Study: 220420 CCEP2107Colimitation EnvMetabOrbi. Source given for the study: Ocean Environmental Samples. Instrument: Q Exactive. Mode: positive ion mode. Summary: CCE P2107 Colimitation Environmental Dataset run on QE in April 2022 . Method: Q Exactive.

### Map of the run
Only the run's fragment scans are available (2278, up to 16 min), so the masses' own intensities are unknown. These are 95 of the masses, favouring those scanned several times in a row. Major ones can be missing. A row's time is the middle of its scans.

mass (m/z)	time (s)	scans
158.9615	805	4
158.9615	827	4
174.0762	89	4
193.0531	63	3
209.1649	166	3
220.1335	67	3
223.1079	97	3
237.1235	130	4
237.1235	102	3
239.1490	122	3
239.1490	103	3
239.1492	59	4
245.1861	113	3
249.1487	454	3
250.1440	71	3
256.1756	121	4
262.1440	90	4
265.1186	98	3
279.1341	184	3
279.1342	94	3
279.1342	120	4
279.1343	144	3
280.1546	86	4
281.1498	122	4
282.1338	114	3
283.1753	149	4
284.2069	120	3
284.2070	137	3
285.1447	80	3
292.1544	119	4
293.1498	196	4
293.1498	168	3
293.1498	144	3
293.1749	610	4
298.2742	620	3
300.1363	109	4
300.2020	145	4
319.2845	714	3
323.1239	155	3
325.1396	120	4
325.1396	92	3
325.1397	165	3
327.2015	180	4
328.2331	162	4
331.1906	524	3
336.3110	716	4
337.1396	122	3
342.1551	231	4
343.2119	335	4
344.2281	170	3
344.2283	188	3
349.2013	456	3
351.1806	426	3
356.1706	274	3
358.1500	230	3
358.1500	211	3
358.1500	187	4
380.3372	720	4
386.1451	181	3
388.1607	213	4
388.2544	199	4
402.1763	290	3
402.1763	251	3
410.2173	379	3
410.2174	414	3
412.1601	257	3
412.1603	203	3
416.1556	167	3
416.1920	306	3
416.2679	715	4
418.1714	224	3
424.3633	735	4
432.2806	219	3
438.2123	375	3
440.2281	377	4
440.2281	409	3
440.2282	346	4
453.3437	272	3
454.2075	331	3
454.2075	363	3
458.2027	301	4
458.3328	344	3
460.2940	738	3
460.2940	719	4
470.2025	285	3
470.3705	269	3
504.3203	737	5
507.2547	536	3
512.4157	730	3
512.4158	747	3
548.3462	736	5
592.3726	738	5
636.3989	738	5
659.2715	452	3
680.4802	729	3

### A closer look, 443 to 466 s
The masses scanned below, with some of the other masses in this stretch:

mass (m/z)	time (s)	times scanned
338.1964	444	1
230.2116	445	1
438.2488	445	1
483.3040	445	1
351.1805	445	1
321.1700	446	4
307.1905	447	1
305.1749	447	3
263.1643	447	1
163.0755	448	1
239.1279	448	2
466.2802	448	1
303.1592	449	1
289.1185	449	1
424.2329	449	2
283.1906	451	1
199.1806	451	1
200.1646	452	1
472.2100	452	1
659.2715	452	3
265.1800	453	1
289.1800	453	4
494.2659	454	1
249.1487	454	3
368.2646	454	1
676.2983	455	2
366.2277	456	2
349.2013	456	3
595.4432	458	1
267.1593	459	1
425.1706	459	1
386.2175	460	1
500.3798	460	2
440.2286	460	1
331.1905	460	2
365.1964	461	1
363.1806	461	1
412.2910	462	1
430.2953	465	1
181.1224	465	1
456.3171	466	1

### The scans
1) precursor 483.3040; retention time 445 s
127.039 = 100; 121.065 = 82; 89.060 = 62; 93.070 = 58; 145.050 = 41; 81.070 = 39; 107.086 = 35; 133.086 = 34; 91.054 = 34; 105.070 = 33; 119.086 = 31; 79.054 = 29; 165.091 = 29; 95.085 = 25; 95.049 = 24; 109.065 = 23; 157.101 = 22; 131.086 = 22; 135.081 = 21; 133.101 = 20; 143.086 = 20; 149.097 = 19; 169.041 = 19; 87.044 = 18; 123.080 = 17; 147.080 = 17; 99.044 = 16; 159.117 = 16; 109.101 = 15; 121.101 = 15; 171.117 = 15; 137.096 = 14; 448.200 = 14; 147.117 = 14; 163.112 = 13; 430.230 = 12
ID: Small ions: 145.050 C6H9O4+, 127.039 C6H7O3+, 121.065 C8H9O+, 93.070 C7H9+, 89.060 C4H9O2+. Often a marker: 89.060 (polyethylene glycol unit); isomers are possible. No confident formula. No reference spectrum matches.

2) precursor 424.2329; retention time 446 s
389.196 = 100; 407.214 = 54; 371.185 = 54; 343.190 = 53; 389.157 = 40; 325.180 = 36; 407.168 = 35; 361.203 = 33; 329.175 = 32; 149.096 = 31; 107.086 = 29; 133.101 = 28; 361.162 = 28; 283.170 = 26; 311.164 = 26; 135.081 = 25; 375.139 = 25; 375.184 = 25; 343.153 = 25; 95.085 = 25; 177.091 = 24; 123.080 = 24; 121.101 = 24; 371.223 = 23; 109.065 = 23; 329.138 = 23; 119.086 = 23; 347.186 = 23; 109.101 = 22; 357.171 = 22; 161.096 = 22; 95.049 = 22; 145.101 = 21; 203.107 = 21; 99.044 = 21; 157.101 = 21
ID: Peaks explained: 389.196 C22H29O6+, 371.185 C22H27O5+, 343.190 C21H27O4+, 329.175 C20H25O4+, 325.180 C21H25O3+, 149.096 C10H13O+. Ion C22H34NO7+, likely [M+NH4]+ of C22H30O7; structure open.

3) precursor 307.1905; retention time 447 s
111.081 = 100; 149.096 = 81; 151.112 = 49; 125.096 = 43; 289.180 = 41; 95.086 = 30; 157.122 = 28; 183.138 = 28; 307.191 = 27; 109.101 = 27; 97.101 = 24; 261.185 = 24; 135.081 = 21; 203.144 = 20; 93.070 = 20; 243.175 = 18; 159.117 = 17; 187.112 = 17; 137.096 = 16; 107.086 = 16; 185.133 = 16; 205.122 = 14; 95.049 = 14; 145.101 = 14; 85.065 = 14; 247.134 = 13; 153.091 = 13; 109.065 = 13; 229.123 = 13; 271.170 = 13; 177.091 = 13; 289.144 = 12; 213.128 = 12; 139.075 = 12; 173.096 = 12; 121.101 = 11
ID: Peaks explained: 149.096 C10H13O+, 111.081 C7H11O+. Ion formula C18H27O4+; adduct and structure open.

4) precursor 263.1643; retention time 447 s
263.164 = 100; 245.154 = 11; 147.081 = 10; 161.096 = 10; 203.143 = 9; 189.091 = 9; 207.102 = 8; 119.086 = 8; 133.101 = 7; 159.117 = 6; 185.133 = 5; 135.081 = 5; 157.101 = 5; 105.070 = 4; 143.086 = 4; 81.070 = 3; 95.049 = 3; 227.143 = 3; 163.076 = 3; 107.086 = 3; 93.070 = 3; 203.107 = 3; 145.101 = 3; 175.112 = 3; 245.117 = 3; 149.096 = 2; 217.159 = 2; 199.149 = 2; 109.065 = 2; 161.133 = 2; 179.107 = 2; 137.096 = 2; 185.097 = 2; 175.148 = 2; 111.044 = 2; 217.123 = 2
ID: Assigned product ions: 245.154 C16H21O2+, 147.081 C10H11O+. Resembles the [M+H]+ spectrum of Terrecyclic Acid (C=C1C(=O)CC2C3CCC(C(=O)O)C12CC3(C)C, m/z 249.1485); the precursor differs by +CH2. 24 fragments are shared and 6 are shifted. So [M+H]+ of C16H22O3. Treat the relationship as a lead only.

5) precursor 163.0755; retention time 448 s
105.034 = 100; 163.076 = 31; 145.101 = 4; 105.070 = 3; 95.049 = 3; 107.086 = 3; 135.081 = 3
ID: Ion formula C10H11O2+; adduct and structure open.

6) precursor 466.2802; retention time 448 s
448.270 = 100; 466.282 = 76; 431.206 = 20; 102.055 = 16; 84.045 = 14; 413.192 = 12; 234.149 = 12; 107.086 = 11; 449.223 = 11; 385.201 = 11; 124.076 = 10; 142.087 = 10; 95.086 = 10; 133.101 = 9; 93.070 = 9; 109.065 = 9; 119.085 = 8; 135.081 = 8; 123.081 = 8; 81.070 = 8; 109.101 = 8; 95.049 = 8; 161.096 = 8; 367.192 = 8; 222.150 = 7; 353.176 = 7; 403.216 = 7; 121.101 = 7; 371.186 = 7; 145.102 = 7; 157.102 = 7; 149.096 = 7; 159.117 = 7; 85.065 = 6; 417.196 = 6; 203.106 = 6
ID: Peaks explained: 448.270 C25H38NO6+, 234.149 C14H20NO2+, 102.055 C4H8NO2+, 84.045 C4H6NO+. Ion formula C25H40NO7+; adduct and structure open.

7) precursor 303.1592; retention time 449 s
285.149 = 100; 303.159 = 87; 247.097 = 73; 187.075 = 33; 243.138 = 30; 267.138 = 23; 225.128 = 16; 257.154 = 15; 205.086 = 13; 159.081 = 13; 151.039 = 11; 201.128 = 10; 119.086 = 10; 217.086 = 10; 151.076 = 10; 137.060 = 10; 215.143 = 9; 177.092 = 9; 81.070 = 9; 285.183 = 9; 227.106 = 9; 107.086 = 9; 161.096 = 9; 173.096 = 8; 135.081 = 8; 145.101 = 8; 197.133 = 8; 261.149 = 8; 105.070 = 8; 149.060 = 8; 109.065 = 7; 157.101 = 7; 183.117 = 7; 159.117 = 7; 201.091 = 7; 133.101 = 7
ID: Peaks explained: 285.149 C18H21O3+, 247.097 C14H15O4+, 187.075 C12H11O2+. Ion formula C18H23O4+; adduct and structure open.

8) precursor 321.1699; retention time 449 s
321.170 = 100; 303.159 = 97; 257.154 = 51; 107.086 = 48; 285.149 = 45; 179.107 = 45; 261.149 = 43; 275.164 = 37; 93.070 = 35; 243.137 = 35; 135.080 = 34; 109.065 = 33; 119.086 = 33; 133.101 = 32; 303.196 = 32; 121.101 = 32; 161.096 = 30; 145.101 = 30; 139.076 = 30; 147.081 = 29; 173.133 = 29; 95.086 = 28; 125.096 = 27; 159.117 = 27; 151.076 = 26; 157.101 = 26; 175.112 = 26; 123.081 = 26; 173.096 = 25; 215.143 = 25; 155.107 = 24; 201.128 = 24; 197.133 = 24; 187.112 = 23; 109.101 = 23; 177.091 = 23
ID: Peaks explained: 303.159 C18H23O4+, 257.154 C17H21O2+, 107.086 C8H11+. Ion C18H25O5+, likely [M+H]+ of C18H24O5; structure open.

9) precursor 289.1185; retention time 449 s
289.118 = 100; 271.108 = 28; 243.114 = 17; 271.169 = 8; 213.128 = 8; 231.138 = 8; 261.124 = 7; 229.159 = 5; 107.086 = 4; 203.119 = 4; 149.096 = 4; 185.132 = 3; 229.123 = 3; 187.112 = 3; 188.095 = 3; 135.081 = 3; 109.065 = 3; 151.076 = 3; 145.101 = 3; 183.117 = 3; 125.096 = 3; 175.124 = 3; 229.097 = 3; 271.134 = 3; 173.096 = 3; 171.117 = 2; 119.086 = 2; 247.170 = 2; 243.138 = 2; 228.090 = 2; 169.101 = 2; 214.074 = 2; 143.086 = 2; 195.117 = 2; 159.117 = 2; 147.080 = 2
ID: Fragment formulas: 271.108 C15H15N2O3+, 261.124 C14H17N2O3+, 243.114 C14H15N2O2+, 185.132 C14H17+, 149.096 C10H13O+, 107.086 C8H11+. Ion C15H17N2O4+, likely [M+H]+ of C15H16N2O4; structure open.

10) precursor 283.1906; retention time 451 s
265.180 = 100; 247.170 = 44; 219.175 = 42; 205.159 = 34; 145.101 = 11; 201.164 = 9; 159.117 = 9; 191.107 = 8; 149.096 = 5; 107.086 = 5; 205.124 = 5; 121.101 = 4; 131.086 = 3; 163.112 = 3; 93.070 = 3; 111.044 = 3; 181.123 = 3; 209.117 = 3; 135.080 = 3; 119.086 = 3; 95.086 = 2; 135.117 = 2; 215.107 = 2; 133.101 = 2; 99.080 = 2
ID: Assigned ions: 265.180 C16H25O3+, 247.170 C16H23O2+, 219.175 C15H23O+, 205.159 C14H21O+. Ion C16H27O4+, likely [M+H]+ of C16H26O4; structure open.

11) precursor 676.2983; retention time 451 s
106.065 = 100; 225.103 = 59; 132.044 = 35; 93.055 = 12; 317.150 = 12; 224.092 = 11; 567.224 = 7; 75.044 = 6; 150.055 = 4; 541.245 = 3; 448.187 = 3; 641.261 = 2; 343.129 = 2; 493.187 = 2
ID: Peaks explained: 225.103 C14H13N2O+, 106.065 C7H8N+. Ion C35H42N5O9+, likely [M+NH4]+ of C35H38N4O9; structure open.
Possible structures for C35H38N4O9 [M+NH4]+ (probability): O=C(Nc1ccc(Cc2ccc(NC(=O)OCC(O)CO)cc2)cc1)Nc1ccc(Cc2ccc(NC(=O)OCC(O)CO)cc2)cc1 (in silico) (0.20); not listed (0.80)

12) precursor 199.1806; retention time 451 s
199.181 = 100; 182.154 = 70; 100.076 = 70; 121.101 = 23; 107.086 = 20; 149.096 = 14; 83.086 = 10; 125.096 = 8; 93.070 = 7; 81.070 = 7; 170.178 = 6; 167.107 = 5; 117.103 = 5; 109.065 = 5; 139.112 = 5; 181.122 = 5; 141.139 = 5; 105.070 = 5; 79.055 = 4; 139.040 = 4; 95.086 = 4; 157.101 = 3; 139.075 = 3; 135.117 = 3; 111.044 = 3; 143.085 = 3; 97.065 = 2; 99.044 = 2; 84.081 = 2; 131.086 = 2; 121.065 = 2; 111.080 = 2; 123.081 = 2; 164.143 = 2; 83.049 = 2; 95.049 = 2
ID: Peaks explained: 182.154 C11H20NO+, 100.076 C5H10NO+. Ion C11H23N2O+, likely [M+H]+ of C11H22N2O; structure open.

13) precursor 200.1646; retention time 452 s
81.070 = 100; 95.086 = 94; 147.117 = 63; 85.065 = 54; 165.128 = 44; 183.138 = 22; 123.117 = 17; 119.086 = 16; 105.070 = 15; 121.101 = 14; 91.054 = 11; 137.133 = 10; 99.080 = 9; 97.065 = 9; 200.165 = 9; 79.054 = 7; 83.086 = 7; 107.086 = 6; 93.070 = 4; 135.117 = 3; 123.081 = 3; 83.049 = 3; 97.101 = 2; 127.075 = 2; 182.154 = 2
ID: Fragment formulas: 147.117 C11H15+, 95.086 C7H11+, 85.065 C5H9O+, 81.070 C6H9+. Ion formula C11H22NO2+; adduct and structure open.

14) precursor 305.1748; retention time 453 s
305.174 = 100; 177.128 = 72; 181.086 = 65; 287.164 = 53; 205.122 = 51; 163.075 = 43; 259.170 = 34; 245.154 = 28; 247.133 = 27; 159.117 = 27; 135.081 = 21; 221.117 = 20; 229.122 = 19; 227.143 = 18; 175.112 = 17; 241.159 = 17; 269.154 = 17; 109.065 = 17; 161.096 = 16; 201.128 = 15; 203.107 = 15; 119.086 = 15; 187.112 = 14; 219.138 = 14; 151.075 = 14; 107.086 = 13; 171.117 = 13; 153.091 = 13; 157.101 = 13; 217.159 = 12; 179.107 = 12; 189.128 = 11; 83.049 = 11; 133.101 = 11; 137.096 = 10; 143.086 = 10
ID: Fragments: 181.086 C10H13O3+, 177.128 C12H17O+. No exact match. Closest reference: Dihydroartemisinin, CC1CCC2C(C)C(O)OC3OC4(C)CCC1C32OO4 ([M+H-2H2O]+ 249.1485), shifted by +56.0262 (+C3H4O). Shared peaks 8, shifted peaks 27. Ion formula C18H25O4+. The scaffold is a hypothesis.

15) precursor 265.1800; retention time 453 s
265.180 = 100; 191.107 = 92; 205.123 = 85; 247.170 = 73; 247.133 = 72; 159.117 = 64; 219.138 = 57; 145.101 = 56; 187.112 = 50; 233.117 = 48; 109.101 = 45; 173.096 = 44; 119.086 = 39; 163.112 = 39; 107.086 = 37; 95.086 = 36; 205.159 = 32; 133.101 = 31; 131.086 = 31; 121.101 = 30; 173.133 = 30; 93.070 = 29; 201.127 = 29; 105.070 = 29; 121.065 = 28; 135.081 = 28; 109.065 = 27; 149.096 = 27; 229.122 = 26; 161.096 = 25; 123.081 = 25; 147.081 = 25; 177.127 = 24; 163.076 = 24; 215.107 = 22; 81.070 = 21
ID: Fragments: 247.170 C16H23O2+, 219.138 C14H19O2+, 205.123 C13H17O2+, 191.107 C12H15O2+, 159.117 C12H15+, 145.101 C11H13+. Ion formula C16H25O3+; adduct and structure open.

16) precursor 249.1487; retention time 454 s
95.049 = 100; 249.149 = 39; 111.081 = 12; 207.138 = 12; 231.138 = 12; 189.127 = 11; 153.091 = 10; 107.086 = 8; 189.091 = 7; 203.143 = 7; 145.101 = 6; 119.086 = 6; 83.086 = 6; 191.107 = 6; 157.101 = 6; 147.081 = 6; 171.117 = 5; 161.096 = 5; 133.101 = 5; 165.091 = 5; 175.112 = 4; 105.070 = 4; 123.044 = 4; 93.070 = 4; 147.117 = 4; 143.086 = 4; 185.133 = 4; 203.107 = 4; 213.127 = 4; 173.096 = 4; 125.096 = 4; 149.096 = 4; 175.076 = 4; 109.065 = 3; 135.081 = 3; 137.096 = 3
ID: Fragment formulas: 231.138 C15H19O2+, 207.138 C13H19O2+, 111.081 C7H11O+, 95.049 C6H7O+. Ion formula C15H21O3+; adduct and structure open.

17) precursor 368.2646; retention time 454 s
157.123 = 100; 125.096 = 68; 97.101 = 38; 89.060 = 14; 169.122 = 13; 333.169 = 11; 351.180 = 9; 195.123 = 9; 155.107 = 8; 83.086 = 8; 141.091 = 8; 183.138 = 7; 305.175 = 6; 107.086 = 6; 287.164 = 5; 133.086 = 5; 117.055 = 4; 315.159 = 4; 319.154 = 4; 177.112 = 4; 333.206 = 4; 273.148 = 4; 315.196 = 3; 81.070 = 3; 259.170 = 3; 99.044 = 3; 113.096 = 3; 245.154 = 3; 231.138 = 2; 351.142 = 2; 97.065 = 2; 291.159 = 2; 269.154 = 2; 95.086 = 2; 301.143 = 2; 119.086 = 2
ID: Assigned product ions: 195.123 C8H19O5+, 169.122 C10H17O2+, 157.123 C9H17O2+, 125.096 C8H13O+, 97.101 C7H13+, 89.060 C4H9O2+. Ion C17H38NO7+, likely [M+NH4]+ of C17H34O7; structure open.

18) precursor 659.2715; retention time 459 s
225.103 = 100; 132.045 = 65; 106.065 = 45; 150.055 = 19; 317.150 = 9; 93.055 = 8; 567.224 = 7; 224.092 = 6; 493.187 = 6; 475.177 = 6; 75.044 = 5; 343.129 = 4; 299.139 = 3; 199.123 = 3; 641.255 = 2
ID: Elutes with scan 11, and together they fit one molecule, C35H38N4O9, as [M+NH4]+ there and [M+H]+ here. So this ion is probably C35H39N4O9+.
Possible structures for C35H38N4O9 [M+H]+ (probability): O=C(Nc1ccc(Cc2ccc(NC(=O)OCC(O)CO)cc2)cc1)Nc1ccc(Cc2ccc(NC(=O)OCC(O)CO)cc2)cc1 (in silico) (0.20); not listed (0.80)

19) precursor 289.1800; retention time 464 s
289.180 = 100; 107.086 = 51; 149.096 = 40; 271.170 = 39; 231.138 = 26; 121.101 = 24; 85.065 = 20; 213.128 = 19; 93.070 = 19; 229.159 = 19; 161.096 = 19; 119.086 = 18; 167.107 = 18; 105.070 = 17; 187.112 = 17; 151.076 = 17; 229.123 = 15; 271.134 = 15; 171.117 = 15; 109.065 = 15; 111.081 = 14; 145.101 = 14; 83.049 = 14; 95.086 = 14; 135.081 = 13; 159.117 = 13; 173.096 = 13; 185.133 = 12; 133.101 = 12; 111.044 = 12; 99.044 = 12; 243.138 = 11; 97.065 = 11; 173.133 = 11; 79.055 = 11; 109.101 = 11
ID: Peaks explained: 271.170 C18H23O2+, 149.096 C10H13O+, 107.086 C8H11+. Ion formula C18H25O3+; adduct and structure open.

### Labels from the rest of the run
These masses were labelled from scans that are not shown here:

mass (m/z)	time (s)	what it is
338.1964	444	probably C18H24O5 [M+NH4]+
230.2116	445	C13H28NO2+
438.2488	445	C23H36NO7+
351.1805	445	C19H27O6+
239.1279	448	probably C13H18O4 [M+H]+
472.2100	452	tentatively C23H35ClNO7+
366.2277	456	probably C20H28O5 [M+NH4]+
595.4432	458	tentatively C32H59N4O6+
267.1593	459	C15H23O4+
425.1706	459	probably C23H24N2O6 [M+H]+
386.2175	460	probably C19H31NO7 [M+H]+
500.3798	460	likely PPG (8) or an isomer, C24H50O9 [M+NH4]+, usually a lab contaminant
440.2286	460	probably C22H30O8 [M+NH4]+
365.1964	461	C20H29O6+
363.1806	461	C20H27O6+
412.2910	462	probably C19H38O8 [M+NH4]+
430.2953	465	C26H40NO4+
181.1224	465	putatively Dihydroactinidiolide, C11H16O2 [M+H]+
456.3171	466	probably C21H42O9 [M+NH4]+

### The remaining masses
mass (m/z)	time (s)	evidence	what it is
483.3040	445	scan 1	unknown
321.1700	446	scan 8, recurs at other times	probably C18H24O5 [M+H]+ (perhaps background, or a peak's tail)
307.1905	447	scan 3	C18H27O4+
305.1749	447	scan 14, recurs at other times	C18H25O4+ (perhaps background, or a peak's tail)
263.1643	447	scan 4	probably C16H22O3 [M+H]+
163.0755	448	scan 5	C10H11O2+
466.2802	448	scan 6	C25H40NO7+
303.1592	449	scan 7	C18H23O4+
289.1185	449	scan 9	probably C15H16N2O4 [M+H]+
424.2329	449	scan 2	probably C22H30O7 [M+NH4]+
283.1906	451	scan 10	probably C16H26O4 [M+H]+
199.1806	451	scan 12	probably C11H22N2O [M+H]+
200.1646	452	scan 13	C11H22NO2+
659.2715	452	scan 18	probably C35H38N4O9 [M+H]+
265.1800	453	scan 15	C16H25O3+
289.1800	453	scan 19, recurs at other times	C18H25O3+ (perhaps background, or a peak's tail)
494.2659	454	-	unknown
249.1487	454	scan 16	C15H21O3+
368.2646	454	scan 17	probably C17H34O7 [M+NH4]+
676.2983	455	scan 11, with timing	probably [M+NH4]+ of the molecule that gives 659.2715 (C35H38N4O9)
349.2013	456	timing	probably [M+H]+ of the molecule that gives 366.2277 (C20H28O5)
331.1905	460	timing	probably [M+H-H2O]+ of the molecule that gives 366.2277 (C20H28O5)

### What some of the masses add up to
- At 452 s, 2 masses probably come from one molecule, C35H38N4O9: 659.2715 [M+H]+ and 676.2983 [M+NH4]+.
- At 456 s, 3 masses probably come from one molecule, C20H28O5: 366.2277 [M+NH4]+, 349.2013 [M+H]+ and 331.1905 [M+H-H2O]+.